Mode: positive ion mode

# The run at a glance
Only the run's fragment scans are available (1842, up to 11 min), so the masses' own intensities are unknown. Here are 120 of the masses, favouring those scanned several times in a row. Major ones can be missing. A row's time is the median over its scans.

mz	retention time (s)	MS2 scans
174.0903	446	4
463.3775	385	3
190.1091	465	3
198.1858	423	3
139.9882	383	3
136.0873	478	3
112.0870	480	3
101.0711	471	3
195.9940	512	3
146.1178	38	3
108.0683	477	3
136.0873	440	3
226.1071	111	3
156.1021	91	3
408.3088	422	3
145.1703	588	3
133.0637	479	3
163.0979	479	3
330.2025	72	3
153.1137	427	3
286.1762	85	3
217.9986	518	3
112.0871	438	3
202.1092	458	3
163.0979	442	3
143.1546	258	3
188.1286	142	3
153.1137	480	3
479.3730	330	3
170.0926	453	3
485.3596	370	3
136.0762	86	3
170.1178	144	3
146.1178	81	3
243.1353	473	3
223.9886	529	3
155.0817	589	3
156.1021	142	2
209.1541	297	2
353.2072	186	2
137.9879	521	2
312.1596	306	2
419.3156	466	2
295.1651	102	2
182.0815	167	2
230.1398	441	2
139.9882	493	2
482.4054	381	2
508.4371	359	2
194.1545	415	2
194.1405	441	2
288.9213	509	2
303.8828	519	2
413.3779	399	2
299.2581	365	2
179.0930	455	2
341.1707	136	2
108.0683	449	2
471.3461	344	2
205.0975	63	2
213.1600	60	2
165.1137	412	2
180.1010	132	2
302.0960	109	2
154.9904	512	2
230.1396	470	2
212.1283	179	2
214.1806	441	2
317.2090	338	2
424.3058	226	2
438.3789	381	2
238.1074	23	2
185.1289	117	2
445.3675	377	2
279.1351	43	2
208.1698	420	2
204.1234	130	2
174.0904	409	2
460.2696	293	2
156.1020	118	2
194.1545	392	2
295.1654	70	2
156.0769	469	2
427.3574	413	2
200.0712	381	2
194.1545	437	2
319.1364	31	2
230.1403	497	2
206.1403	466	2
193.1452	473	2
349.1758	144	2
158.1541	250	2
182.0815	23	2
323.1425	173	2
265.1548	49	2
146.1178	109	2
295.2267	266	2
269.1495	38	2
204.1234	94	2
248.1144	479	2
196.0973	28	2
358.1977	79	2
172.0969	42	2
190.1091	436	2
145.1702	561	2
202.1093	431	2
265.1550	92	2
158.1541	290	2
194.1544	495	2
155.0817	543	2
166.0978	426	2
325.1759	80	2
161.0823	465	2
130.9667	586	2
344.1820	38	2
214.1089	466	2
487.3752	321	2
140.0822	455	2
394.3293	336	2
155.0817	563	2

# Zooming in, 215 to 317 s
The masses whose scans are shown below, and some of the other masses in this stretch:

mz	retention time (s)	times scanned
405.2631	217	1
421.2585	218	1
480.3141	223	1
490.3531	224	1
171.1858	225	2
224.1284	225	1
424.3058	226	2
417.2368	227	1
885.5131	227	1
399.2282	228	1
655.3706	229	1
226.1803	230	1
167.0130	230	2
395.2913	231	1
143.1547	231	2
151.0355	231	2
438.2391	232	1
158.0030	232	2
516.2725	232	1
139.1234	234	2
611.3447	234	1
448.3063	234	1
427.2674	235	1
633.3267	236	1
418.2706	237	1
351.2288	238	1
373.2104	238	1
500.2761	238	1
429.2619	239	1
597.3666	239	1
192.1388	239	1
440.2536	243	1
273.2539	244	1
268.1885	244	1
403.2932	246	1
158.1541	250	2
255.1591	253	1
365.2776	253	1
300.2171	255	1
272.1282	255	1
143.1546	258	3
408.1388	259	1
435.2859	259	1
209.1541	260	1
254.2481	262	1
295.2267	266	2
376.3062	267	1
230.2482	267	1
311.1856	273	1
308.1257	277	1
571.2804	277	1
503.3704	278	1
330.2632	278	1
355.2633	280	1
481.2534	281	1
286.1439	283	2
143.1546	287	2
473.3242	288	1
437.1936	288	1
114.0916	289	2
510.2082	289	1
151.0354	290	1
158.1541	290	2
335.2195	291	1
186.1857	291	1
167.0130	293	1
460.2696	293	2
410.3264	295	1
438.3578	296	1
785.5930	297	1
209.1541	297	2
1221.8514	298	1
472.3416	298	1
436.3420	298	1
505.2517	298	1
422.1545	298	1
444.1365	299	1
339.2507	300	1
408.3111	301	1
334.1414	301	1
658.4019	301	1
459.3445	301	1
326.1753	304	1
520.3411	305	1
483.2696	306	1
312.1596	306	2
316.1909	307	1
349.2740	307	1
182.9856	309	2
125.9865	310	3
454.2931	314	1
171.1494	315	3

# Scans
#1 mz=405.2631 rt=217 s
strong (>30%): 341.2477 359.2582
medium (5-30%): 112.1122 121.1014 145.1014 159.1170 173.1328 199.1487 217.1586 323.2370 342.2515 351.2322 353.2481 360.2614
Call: Best ion formula, uncertain: C24H37O5+. (p = 0.55).
Annotated peaks:
- 121.1014: C9H13+
- 145.1014: C11H13+
- 159.1170: C12H15+
- 173.1328: C13H17+
- 199.1487: C15H19+
- 217.1586: C15H21O+
- 323.2370: C23H31O+
- 341.2477: C23H33O2+
- 351.2322: C24H31O2+
- 359.2582: C23H35O3+

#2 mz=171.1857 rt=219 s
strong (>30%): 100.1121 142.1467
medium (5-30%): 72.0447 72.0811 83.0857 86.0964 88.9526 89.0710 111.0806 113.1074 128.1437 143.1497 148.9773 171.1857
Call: Ion C10H23N2+, likely [M+H]+ of C10H22N2; structure open. (p = 0.87).
Possible structures for C10H22N2 [M+H]+ (probability):
- 15% N,N,N',N'-tetraethylethene-1,2-diamine, CCN(C=CN(CC)CC)CC
- 85% none of these
Annotated peaks:
- 72.0811: C4H10N+
- 83.0857: C6H11+
- 86.0964: C5H12N+
- 100.1121: C6H14N+
- 113.1074: C6H13N2+
- 128.1437: C8H18N+
- 171.1857: C10H23N2+ precursor

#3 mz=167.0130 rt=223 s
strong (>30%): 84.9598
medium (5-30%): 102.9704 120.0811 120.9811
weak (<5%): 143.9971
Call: Likely inorganic or metal-containing ion. (p = 0.80)

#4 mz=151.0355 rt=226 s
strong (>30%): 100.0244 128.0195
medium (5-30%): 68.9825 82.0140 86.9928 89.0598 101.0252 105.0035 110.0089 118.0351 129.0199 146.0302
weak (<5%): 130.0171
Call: Likely magnesium adduct ion: MgC5H7N2O2+. (p = 0.79)

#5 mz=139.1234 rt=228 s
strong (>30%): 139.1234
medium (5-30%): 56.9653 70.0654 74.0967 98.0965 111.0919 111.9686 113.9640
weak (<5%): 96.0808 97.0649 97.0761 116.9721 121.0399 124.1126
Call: Best ion formula, uncertain: C8H15N2+. The call may need more than this one scan. (p = 0.73).
Annotated peaks:
- 70.0654: C4H8N+
- 74.0967: C4H12N+
- 96.0808: C6H10N+
- 97.0761: C5H9N2+
- 98.0965: C6H12N+
- 111.0919: C6H11N2+
- 139.1234: C8H15N2+ precursor

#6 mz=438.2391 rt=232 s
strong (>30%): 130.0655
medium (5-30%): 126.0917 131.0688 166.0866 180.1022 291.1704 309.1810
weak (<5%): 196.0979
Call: Ion C25H32N3O4+, likely [M+H]+ of C25H31N3O4; structure open. (p = 0.74).
Annotated peaks:
- 126.0917: C7H12NO+
- 130.0655: C9H8N+
- 166.0866: C9H12NO2+
- 180.1022: C10H14NO2+
- 196.0979: C10H14NO3+
- 291.1704: C16H23N2O3+
- 309.1810: C16H25N2O4+

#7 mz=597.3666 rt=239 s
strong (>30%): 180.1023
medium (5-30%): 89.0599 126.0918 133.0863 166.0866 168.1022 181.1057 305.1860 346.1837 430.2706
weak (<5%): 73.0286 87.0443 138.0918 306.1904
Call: [M+H]+ of C33H48N4O6, probably Stercobilinogen, CCC1C(=O)NC(Cc2[nH]c(Cc3[nH]c(CC4NC(=O)C(C)C4CC)c(C)c3CCC(=O)O)c(CCC(=O)O)c2C)C1C. (p = 0.70).
Possible structures for C33H48N4O6 [M+H]+ (probability):
- 70% Stercobilinogen, CCC1C(=O)NC(Cc2[nH]c(Cc3[nH]c(CC4NC(=O)C(C)C4CC)c(C)c3CCC(=O)O)c(CCC(=O)O)c2C)C1C
- 30% none of these
Annotated peaks:
- 73.0286: C3H5O2+
- 87.0443: C4H7O2+
- 126.0918: C7H12NO+
- 138.0918: C8H12NO+
- 166.0866: C9H12NO2+
- 168.1022: C9H14NO2+
- 180.1023: C10H14NO2+
- 305.1860: C17H25N2O3+
- 430.2706: C24H36N3O4+

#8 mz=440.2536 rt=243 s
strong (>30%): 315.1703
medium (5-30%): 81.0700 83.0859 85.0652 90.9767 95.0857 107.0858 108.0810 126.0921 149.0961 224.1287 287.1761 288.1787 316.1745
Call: Small ions: 149.0961 C10H13O+, 108.0810 C7H10N+, 107.0858 C8H11+, 95.0857 C7H11+, 85.0652 C5H9O+, 83.0859 C6H11+, 81.0700 C6H9+.

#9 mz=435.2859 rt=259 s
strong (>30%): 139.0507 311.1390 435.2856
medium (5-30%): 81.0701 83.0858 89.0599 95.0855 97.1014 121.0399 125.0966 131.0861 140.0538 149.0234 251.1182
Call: Small ions: 139.0507 C6H7N2O2+, 131.0861 C10H11+, 125.0966 C8H13O+, 97.1014 C7H13+, 95.0855 C7H11+, 89.0599 C4H9O2+, 83.0858 C6H11+, 81.0701 C6H9+.

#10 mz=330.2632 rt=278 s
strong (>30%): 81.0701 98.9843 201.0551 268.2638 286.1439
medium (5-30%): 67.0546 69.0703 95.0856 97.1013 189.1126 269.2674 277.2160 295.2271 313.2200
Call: Losses from the precursor: H2O + NH3 to 295.2271. Small ions: 97.1013 C7H13+, 95.0856 C7H11+, 81.0701 C6H9+, 69.0703 C5H9+, 67.0546 C5H7+.

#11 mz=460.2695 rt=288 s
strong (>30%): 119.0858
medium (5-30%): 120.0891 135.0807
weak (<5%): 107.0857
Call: Small ions: 135.0807 C9H11O+, 119.0858 C9H11+. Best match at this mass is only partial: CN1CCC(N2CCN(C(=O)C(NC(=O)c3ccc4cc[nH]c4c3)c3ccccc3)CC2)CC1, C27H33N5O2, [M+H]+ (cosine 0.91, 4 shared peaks).

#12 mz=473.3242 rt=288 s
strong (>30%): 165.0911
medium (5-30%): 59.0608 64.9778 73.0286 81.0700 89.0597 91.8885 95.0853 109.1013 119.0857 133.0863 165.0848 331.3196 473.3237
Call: [M+Na]+ of C27H46O5; a weak lead is trihydroxycholestanoic acid, CC(CCCC(C)C1CCC2C3C(O)CC4CC(O)CCC4(C)C3CC(O)C12C)C(=O)O or something close to it. Another ion of the same compound would help confirm this. (p = 0.62).
Annotated peaks:
- 73.0286: C3H5O2+
- 81.0700: C6H9+
- 95.0853: C7H11+
- 109.1013: C8H13+
- 119.0857: C9H11+
- 165.0911: C10H13O2+
- 473.3237: C27H46NaO5+ precursor

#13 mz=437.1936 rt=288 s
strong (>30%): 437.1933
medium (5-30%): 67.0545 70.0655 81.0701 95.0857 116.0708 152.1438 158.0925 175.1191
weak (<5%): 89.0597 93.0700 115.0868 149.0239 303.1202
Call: Small ions: 158.0925 C6H12N3O2+, 152.1438 C10H18N+, 116.0708 C5H10NO2+, 115.0868 C5H11N2O+, 95.0857 C7H11+, 93.0700 C7H9+, 89.0597 C4H9O2+, 81.0701 C6H9+, 70.0655 C4H8N+, 67.0545 C5H7+. Ranked ion formulas (unconfirmed): C22H25N6O4+ 0.19.

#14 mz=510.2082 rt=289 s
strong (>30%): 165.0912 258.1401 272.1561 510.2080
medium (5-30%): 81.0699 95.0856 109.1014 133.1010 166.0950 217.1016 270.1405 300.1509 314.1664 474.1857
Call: Small ions: 165.0912 C10H13O2+, 133.1010 C10H13+, 109.1014 C8H13+, 95.0856 C7H11+, 81.0699 C6H9+. Ranked ion formulas (unconfirmed): C23H32N3O10+ 0.41.

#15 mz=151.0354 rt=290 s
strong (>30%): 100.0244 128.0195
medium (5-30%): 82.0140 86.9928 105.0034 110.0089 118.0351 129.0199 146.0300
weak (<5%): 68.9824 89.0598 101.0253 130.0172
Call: Likely magnesium adduct ion: MgC5H7N2O2+. (p = 0.79)

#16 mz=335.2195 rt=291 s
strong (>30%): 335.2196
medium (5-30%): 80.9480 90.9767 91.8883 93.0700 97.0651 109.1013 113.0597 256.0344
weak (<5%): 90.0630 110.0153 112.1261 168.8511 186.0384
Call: Best ion formula, uncertain: C18H32NaO4+. This scan alone may not settle the call.

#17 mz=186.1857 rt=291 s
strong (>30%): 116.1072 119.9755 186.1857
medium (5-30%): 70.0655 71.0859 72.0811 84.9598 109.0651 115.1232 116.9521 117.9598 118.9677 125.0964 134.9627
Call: Ion C11H24NO+, likely [M+H]+ of C11H23NO; structure open.

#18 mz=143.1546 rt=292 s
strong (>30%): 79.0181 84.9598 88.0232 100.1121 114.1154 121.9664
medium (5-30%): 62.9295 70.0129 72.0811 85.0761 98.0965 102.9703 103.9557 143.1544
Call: Ion C8H19N2+, likely [M+H]+ of C8H18N2; structure open. Some main peaks are unassigned, so the spectrum may be mixed.

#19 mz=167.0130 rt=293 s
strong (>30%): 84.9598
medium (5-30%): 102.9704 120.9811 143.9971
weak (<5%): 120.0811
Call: Likely inorganic or metal-containing ion. (p = 0.80)

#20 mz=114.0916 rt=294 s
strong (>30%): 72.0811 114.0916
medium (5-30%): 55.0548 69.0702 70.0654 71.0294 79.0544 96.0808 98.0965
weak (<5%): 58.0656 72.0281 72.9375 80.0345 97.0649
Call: Ion C6H12NO+, likely [M+H]+ of C6H11NO; structure open. (p = 0.86).
Possible structures for C6H11NO [M+H]+ (probability):
- 8% 3-iminohexan-2-one, CCCC(=N)C(C)=O
- 5% 2-Acetylpyrrolidine, CC(=O)C1CCCN1
- 3% 5-iminohexan-2-one, CC(=N)CCC(C)=O
- 84% none of these
Annotated peaks:
- 55.0548: C4H7+
- 58.0656: C3H8N+
- 69.0702: C5H9+
- 70.0654: C4H8N+
- 72.0811: C4H10N+
- 79.0544: C6H7+
- 96.0808: C6H10N+
- 97.0649: C6H9O+
- 114.0916: C6H12NO+ precursor

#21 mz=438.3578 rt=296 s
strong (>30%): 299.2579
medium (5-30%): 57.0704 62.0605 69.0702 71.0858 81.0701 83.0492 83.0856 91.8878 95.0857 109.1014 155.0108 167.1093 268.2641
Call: Best ion formula, uncertain: C26H48NO4+. This scan alone may not settle the call. (p = 0.83).
Possible structures for C26H44O4 [M+NH4]+ (probability):
- 7% Obeticholic acid, CCC1C(O)C2C3CCC(C(C)CCC(=O)O)C3(C)CCC2C2(C)CCC(O)CC12
- 3% CC(CC(C)C1CCC2C3C(O)C(C)C4CC(O)CCC4(C)C3CCC12C)C(=O)O
- 90% none of these
Annotated peaks:
- 57.0704: C4H9+
- 62.0605: C2H8NO+
- 69.0702: C5H9+
- 71.0858: C5H11+
- 81.0701: C6H9+
- 83.0492: C5H7O+
- 83.0856: C6H11+
- 95.0857: C7H11+
- 109.1014: C8H13+
- 268.2641: C17H34NO+
- 299.2579: C18H35O3+

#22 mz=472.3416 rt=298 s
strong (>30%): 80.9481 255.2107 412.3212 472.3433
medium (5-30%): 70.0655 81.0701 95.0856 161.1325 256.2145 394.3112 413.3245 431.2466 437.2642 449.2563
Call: The ion is C29H46NO4+.

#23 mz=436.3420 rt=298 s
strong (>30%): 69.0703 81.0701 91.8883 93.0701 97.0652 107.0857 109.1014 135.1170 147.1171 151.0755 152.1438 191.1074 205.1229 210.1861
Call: Best ion formula, uncertain: C26H46NO4+. (p = 0.84).
Possible structures for C26H42O4 [M+NH4]+ (probability):
- 26% Maxacalcitol, C=C1C(=CC=C2CCCC3(C)C2CCC3C(C)OCCC(C)(C)O)CC(O)CC1O
- 8% C=CC(C)(CCC1C(=C)CC(OC(=O)CC)C2C(C)(C)CCCC12C)OC(=O)CC
- 7% C=C1C(=CC=C2CCCC3(C)C2CCC3C(C)COCC(C)(C)O)CC(O)CC1O
- 59% none of these
Annotated peaks:
- 69.0703: C5H9+
- 81.0701: C6H9+
- 93.0701: C7H9+
- 97.0652: C6H9O+
- 107.0857: C8H11+
- 109.1014: C8H13+
- 135.1170: C10H15+
- 147.1171: C11H15+
- 151.0755: C9H11O2+
- 152.1438: C10H18N+
- 191.1074: C12H15O2+
- 205.1229: C13H17O2+
- 210.1861: C13H24NO+

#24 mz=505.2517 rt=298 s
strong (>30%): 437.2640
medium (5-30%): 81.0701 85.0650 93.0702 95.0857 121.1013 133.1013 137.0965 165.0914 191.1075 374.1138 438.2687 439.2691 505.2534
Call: Small ions: 165.0914 C10H13O2+, 137.0965 C9H13O+, 133.1013 C10H13+, 121.1013 C9H13+, 95.0857 C7H11+, 93.0702 C7H9+, 85.0650 C5H9O+, 81.0701 C6H9+.

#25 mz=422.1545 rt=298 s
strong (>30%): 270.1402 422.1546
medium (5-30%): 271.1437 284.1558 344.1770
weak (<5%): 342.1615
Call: [M+H]+ of C20H24FN3O4S; a weak lead is CC(C)c1nc(N(C)S(C)(=O)=O)nc(-c2ccc(F)cc2)c1C=CC1OCCO1 or something close to it. (p = 0.52).
Annotated peaks:
- 270.1402: C16H17FN3+
- 284.1558: C17H19FN3+
- 342.1615: C19H21FN3O2+
- 344.1770: C19H23FN3O2+
- 422.1546: C20H25FN3O4S+ precursor

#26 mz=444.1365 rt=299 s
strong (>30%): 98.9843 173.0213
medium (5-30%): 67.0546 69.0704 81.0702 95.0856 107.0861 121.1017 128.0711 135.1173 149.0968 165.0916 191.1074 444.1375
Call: Elutes with scan 25, and together they fit one molecule, C20H24FN3O4S, as [M+H]+ there and [M+Na]+ here. [M+Na]+ of C20H24FN3O4S; a weak lead is CC(C)c1nc(N(C)S(C)(=O)=O)nc(-c2ccc(F)cc2)c1C=CC1OCCO1 or something close to it. Another ion of the same compound would help confirm this. (p = 0.52).
Annotated peaks:
- 67.0546: C5H7+
- 69.0704: C5H9+
- 81.0702: C6H9+
- 95.0856: C7H11+
- 128.0711: C6H10NO2+
- 173.0213: C8H6NaO3+
- 444.1375: C20H24FN3NaO4S+ precursor

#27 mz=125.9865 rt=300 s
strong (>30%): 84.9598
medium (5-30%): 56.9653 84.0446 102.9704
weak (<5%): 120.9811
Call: Likely calcium adduct ion: CaC3H4NO2+. (p = 0.65)

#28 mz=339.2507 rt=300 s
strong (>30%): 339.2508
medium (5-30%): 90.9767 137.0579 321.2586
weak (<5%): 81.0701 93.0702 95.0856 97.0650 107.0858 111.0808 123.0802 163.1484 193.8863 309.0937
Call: Best ion formula, uncertain: C18H36NaO4+. This scan alone may not settle the call. (p = 0.90).
Annotated peaks:
- 81.0701: C6H9+
- 93.0702: C7H9+
- 95.0856: C7H11+
- 97.0650: C6H9O+
- 107.0858: C8H11+
- 111.0808: C7H11O+
- 123.0802: C8H11O+
- 137.0579: C6H10NaO2+
- 163.1484: C12H19+
- 339.2508: C18H36NaO4+ precursor

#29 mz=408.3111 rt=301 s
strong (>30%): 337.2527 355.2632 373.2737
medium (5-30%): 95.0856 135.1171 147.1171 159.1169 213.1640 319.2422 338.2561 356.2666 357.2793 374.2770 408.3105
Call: [M+NH4]+ of C24H38O4; a weak lead is 7alpha-hydroxy-3-oxo-5beta-cholan-24-oate, CC(CCC(=O)O)C1CCC2C3C(O)CC4CC(=O)CCC4(C)C3CCC12C or something close to it. (p = 0.69). Class: Steroids and steroid derivatives.
Possible structures for C24H38O4 [M+NH4]+ (probability):
- 42% 7alpha-hydroxy-3-oxo-5beta-cholan-24-oate, CC(CCC(=O)O)C1CCC2C3C(O)CC4CC(=O)CCC4(C)C3CCC12C
- 24% 12alpha-hydroxy-3-oxo-5beta-cholan-24-oate, CC(CCC(=O)O)C1CCC2C3CCC4CC(=O)CCC4(C)C3CC(O)C12C
- 6% 3beta-Hydroxy-11-oxo-5beta-cholan-24-oic Acid, CC(CCC(=O)O)C1CCC2C3CCC4CC(O)CCC4(C)C3C(=O)CC12C
- 5% CC(CCC(=O)O)C1CCC2C3CC(=O)C4CC(O)CCC4(C)C3CCC12C
- 23% none of these
Annotated peaks:
- 95.0856: C7H11+
- 135.1171: C10H15+
- 147.1171: C11H15+
- 159.1169: C12H15+
- 213.1640: C16H21+
- 319.2422: C24H31+
- 337.2527: C24H33O+
- 355.2632: C24H35O2+
- 373.2737: C24H37O3+
- 408.3105: C24H42NO4+ precursor

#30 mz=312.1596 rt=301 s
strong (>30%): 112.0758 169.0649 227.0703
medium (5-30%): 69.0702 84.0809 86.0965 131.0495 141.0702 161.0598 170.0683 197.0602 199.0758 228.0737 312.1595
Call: [M+H]+ of C19H21NO3, probably Piperettine, O=C(C=CC=CC=Cc1ccc2c(c1)OCO2)N1CCCCC1. (p = 0.72).
Possible structures for C19H21NO3 [M+H]+ (probability):
- 72% Piperettine, O=C(C=CC=CC=Cc1ccc2c(c1)OCO2)N1CCCCC1
- 28% none of these
Annotated peaks:
- 69.0702: C5H9+
- 84.0809: C5H10N+ tetrahydropyridinium (piperidine type)
- 86.0965: C5H12N+ (piece *N1CCCCC1)
- 112.0758: C6H10NO+ (piece *C(=O)N1CCCCC1)
- 131.0495: C9H7O+
- 141.0702: C11H9+
- 161.0598: C10H9O2+
- 169.0649: C12H9O+
- 197.0602: C13H9O2+
- 199.0758: C13H11O2+ (piece *C=CC=CC=Cc1ccc2c(c1)OCO2)
- 227.0703: C14H11O3+ (piece *C(=O)C=CC=CC=Cc1ccc2c(c1)OCO2)
- 312.1595: C19H22NO3+ precursor

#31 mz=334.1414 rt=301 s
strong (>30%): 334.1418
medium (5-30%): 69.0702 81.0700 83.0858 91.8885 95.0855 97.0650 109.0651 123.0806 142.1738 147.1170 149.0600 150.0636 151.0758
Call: Tentatively Piperettine, O=C(C=CC=CC=Cc1ccc2c(c1)OCO2)N1CCCCC1 (C19H21NO3, [M+Na]+). (p = 0.67). Class: Benzodioxoles. Another ion of the same compound would help confirm this.
Annotated peaks:
- 69.0702: C5H9+
- 81.0700: C6H9+
- 83.0858: C6H11+
- 95.0855: C7H11+
- 97.0650: C6H9O+
- 109.0651: C7H9O+
- 123.0806: C8H11O+
- 147.1170: C11H15+
- 149.0600: C9H9O2+
- 151.0758: C9H11O2+
- 334.1418: C19H21NNaO3+ precursor

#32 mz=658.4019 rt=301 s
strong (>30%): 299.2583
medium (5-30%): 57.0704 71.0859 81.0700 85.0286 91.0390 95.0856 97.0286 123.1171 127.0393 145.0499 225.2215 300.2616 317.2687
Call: Best ion formula, uncertain: C30H60NO14+.
Annotated peaks:
- 57.0704: C4H9+
- 71.0859: C5H11+
- 81.0700: C6H9+
- 85.0286: C4H5O2+
- 91.0390: C3H7O3+
- 95.0856: C7H11+
- 97.0286: C5H5O2+
- 123.1171: C9H15+
- 127.0393: C6H7O3+
- 145.0499: C6H9O4+
- 225.2215: C15H29O+
- 299.2583: C18H35O3+
- 317.2687: C18H37O4+

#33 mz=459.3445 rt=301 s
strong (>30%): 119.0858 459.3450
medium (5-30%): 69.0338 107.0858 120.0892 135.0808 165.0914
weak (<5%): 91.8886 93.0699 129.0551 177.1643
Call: Ion C27H48NaO4+, likely [M+Na]+ of C27H48O4; structure open. (p = 0.82). Class: Steroids and steroid derivatives. Another ion of the same compound would help confirm this.
Annotated peaks:
- 69.0338: C4H5O+
- 93.0699: C7H9+
- 107.0858: C8H11+
- 119.0858: C9H11+
- 129.0551: C6H9O3+
- 135.0808: C9H11O+
- 165.0914: C10H13O2+
- 177.1643: C13H21+
- 459.3450: C27H48NaO4+ precursor

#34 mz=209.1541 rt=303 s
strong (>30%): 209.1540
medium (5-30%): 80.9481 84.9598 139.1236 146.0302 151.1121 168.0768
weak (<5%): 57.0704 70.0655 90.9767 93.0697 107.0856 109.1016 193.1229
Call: Small ions: 151.1121 C10H15O+, 139.1236 C8H15N2+, 109.1016 C8H13+, 107.0856 C8H11+, 93.0697 C7H9+, 57.0704 C4H9+.

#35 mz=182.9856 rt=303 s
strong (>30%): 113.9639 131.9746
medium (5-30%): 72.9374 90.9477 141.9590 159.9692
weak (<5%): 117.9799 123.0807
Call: Likely inorganic or metal-containing ion. (p = 0.80)

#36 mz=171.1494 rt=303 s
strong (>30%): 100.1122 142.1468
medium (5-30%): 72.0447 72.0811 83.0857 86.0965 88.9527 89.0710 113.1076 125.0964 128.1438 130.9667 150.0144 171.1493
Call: Ion C9H19N2O+, likely [M+H]+ of C9H18N2O; structure open. (p = 0.83).
Annotated peaks:
- 72.0447: C3H6NO+
- 72.0811: C4H10N+
- 83.0857: C6H11+
- 86.0965: C5H12N+
- 89.0710: C3H9N2O+
- 100.1122: C6H14N+
- 113.1076: C6H13N2+
- 125.0964: C8H13O+
- 128.1438: C8H18N+
- 171.1493: C9H19N2O+ precursor

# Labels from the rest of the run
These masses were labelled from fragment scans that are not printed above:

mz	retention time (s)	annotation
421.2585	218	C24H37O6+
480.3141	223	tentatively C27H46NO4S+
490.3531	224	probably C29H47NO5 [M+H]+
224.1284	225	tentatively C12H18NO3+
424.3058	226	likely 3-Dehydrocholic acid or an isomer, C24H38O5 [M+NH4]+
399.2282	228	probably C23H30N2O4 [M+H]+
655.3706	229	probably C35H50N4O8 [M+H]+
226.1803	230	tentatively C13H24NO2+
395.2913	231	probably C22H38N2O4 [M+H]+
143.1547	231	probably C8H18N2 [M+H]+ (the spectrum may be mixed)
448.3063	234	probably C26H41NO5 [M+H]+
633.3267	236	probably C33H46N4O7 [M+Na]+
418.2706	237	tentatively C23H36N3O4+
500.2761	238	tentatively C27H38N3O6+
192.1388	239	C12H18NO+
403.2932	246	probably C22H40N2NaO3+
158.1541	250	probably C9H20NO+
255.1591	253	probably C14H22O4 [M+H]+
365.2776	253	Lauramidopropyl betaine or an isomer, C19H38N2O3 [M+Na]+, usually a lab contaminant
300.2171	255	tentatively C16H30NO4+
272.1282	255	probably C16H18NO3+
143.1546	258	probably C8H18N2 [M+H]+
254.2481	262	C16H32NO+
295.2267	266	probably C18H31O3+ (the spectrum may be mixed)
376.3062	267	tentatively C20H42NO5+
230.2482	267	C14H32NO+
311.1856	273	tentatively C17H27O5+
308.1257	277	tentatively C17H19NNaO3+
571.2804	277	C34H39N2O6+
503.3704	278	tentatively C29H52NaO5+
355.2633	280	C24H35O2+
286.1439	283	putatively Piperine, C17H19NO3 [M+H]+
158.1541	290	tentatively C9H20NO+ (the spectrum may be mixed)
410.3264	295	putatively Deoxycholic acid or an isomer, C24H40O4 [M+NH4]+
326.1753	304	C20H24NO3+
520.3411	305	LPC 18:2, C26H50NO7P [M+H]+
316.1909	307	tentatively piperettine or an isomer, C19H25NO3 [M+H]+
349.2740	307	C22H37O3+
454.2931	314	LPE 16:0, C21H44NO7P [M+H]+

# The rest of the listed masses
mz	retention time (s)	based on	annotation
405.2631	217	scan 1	tentatively C24H37O5+
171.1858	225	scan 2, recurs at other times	probably C10H22N2 [M+H]+ (perhaps background, or a peak's tail)
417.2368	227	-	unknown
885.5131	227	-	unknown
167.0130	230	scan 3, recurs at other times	probably an inorganic or metal-containing ion (perhaps background, or a peak's tail)
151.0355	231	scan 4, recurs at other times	probably a magnesium adduct ion (perhaps background, or a peak's tail)
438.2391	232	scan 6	probably C25H31N3O4 [M+H]+
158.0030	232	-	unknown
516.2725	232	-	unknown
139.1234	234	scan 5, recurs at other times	tentatively C8H15N2+ (perhaps background, or a peak's tail)
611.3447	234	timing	probably [M+H]+ of the molecule that gives 633.3267 (C33H46N4O7)
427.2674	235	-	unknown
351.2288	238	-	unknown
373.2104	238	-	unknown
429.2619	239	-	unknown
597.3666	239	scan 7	likely Stercobilinogen, C33H48N4O6 [M+H]+
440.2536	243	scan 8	unknown
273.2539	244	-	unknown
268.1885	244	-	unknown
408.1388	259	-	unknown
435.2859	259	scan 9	unknown
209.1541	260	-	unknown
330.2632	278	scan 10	unknown
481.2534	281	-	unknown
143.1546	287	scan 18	probably C8H18N2 [M+H]+ (the spectrum may be mixed)
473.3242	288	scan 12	tentatively trihydroxycholestanoic acid or an isomer, C27H46O5 [M+Na]+
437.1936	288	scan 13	unknown
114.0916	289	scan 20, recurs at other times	probably C6H11NO [M+H]+ (perhaps background, or a peak's tail)
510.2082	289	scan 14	unknown
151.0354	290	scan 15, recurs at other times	probably a magnesium adduct ion (perhaps background, or a peak's tail)
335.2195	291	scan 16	tentatively C18H32NaO4+
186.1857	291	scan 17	probably C11H23NO [M+H]+
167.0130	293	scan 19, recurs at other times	probably an inorganic or metal-containing ion (perhaps background, or a peak's tail)
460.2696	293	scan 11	unknown
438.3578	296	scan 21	tentatively C26H48NO4+
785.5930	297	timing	probably [2M+H]+ of the molecule that gives 410.3264 (putatively Deoxycholic acid or an isomer)
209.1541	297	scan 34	unknown
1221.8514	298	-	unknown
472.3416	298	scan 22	probably C29H46NO4+
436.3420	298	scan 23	tentatively C26H46NO4+
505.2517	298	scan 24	unknown
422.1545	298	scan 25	tentatively CC(C)c1nc(N(C)S(C)(=O)=O)nc(-c2ccc(F)cc2)c1C=CC1OCCO1 or an isomer, C20H24FN3O4S [M+H]+
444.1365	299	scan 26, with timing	probably [M+Na]+ of the molecule that gives 422.1545 (C20H24FN3O4S)
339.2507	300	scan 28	tentatively C18H36NaO4+
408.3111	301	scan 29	tentatively 7alpha-hydroxy-3-oxo-5beta-cholan-24-oate or an isomer, C24H38O4 [M+NH4]+
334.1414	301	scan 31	tentatively Piperettine, C19H21NO3 [M+Na]+
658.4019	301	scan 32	tentatively C30H60NO14+
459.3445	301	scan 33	probably C27H48O4 [M+Na]+
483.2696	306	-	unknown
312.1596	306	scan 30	likely Piperettine, C19H21NO3 [M+H]+
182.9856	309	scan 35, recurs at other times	probably an inorganic or metal-containing ion (perhaps background, or a peak's tail)
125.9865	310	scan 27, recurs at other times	probably a calcium adduct ion (perhaps background, or a peak's tail)
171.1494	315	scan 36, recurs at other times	probably C9H18N2O [M+H]+ (perhaps background, or a peak's tail)

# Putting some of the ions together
- At 236 s, 2 masses probably come from one molecule, C33H46N4O7: 633.3267 [M+Na]+ and 611.3447 [M+H]+.
- At 295 s, 2 masses probably come from one molecule, putatively Deoxycholic acid or an isomer (C24H40O4): 410.3264 [M+NH4]+ and 785.5930 [2M+H]+.
- At 298 s, 2 masses probably come from one molecule, tentatively CC(C)c1nc(N(C)S(C)(=O)=O)nc(-c2ccc(F)cc2)c1C=CC1OCCO1 or an isomer (C20H24FN3O4S): 422.1545 [M+H]+ and 444.1365 [M+Na]+.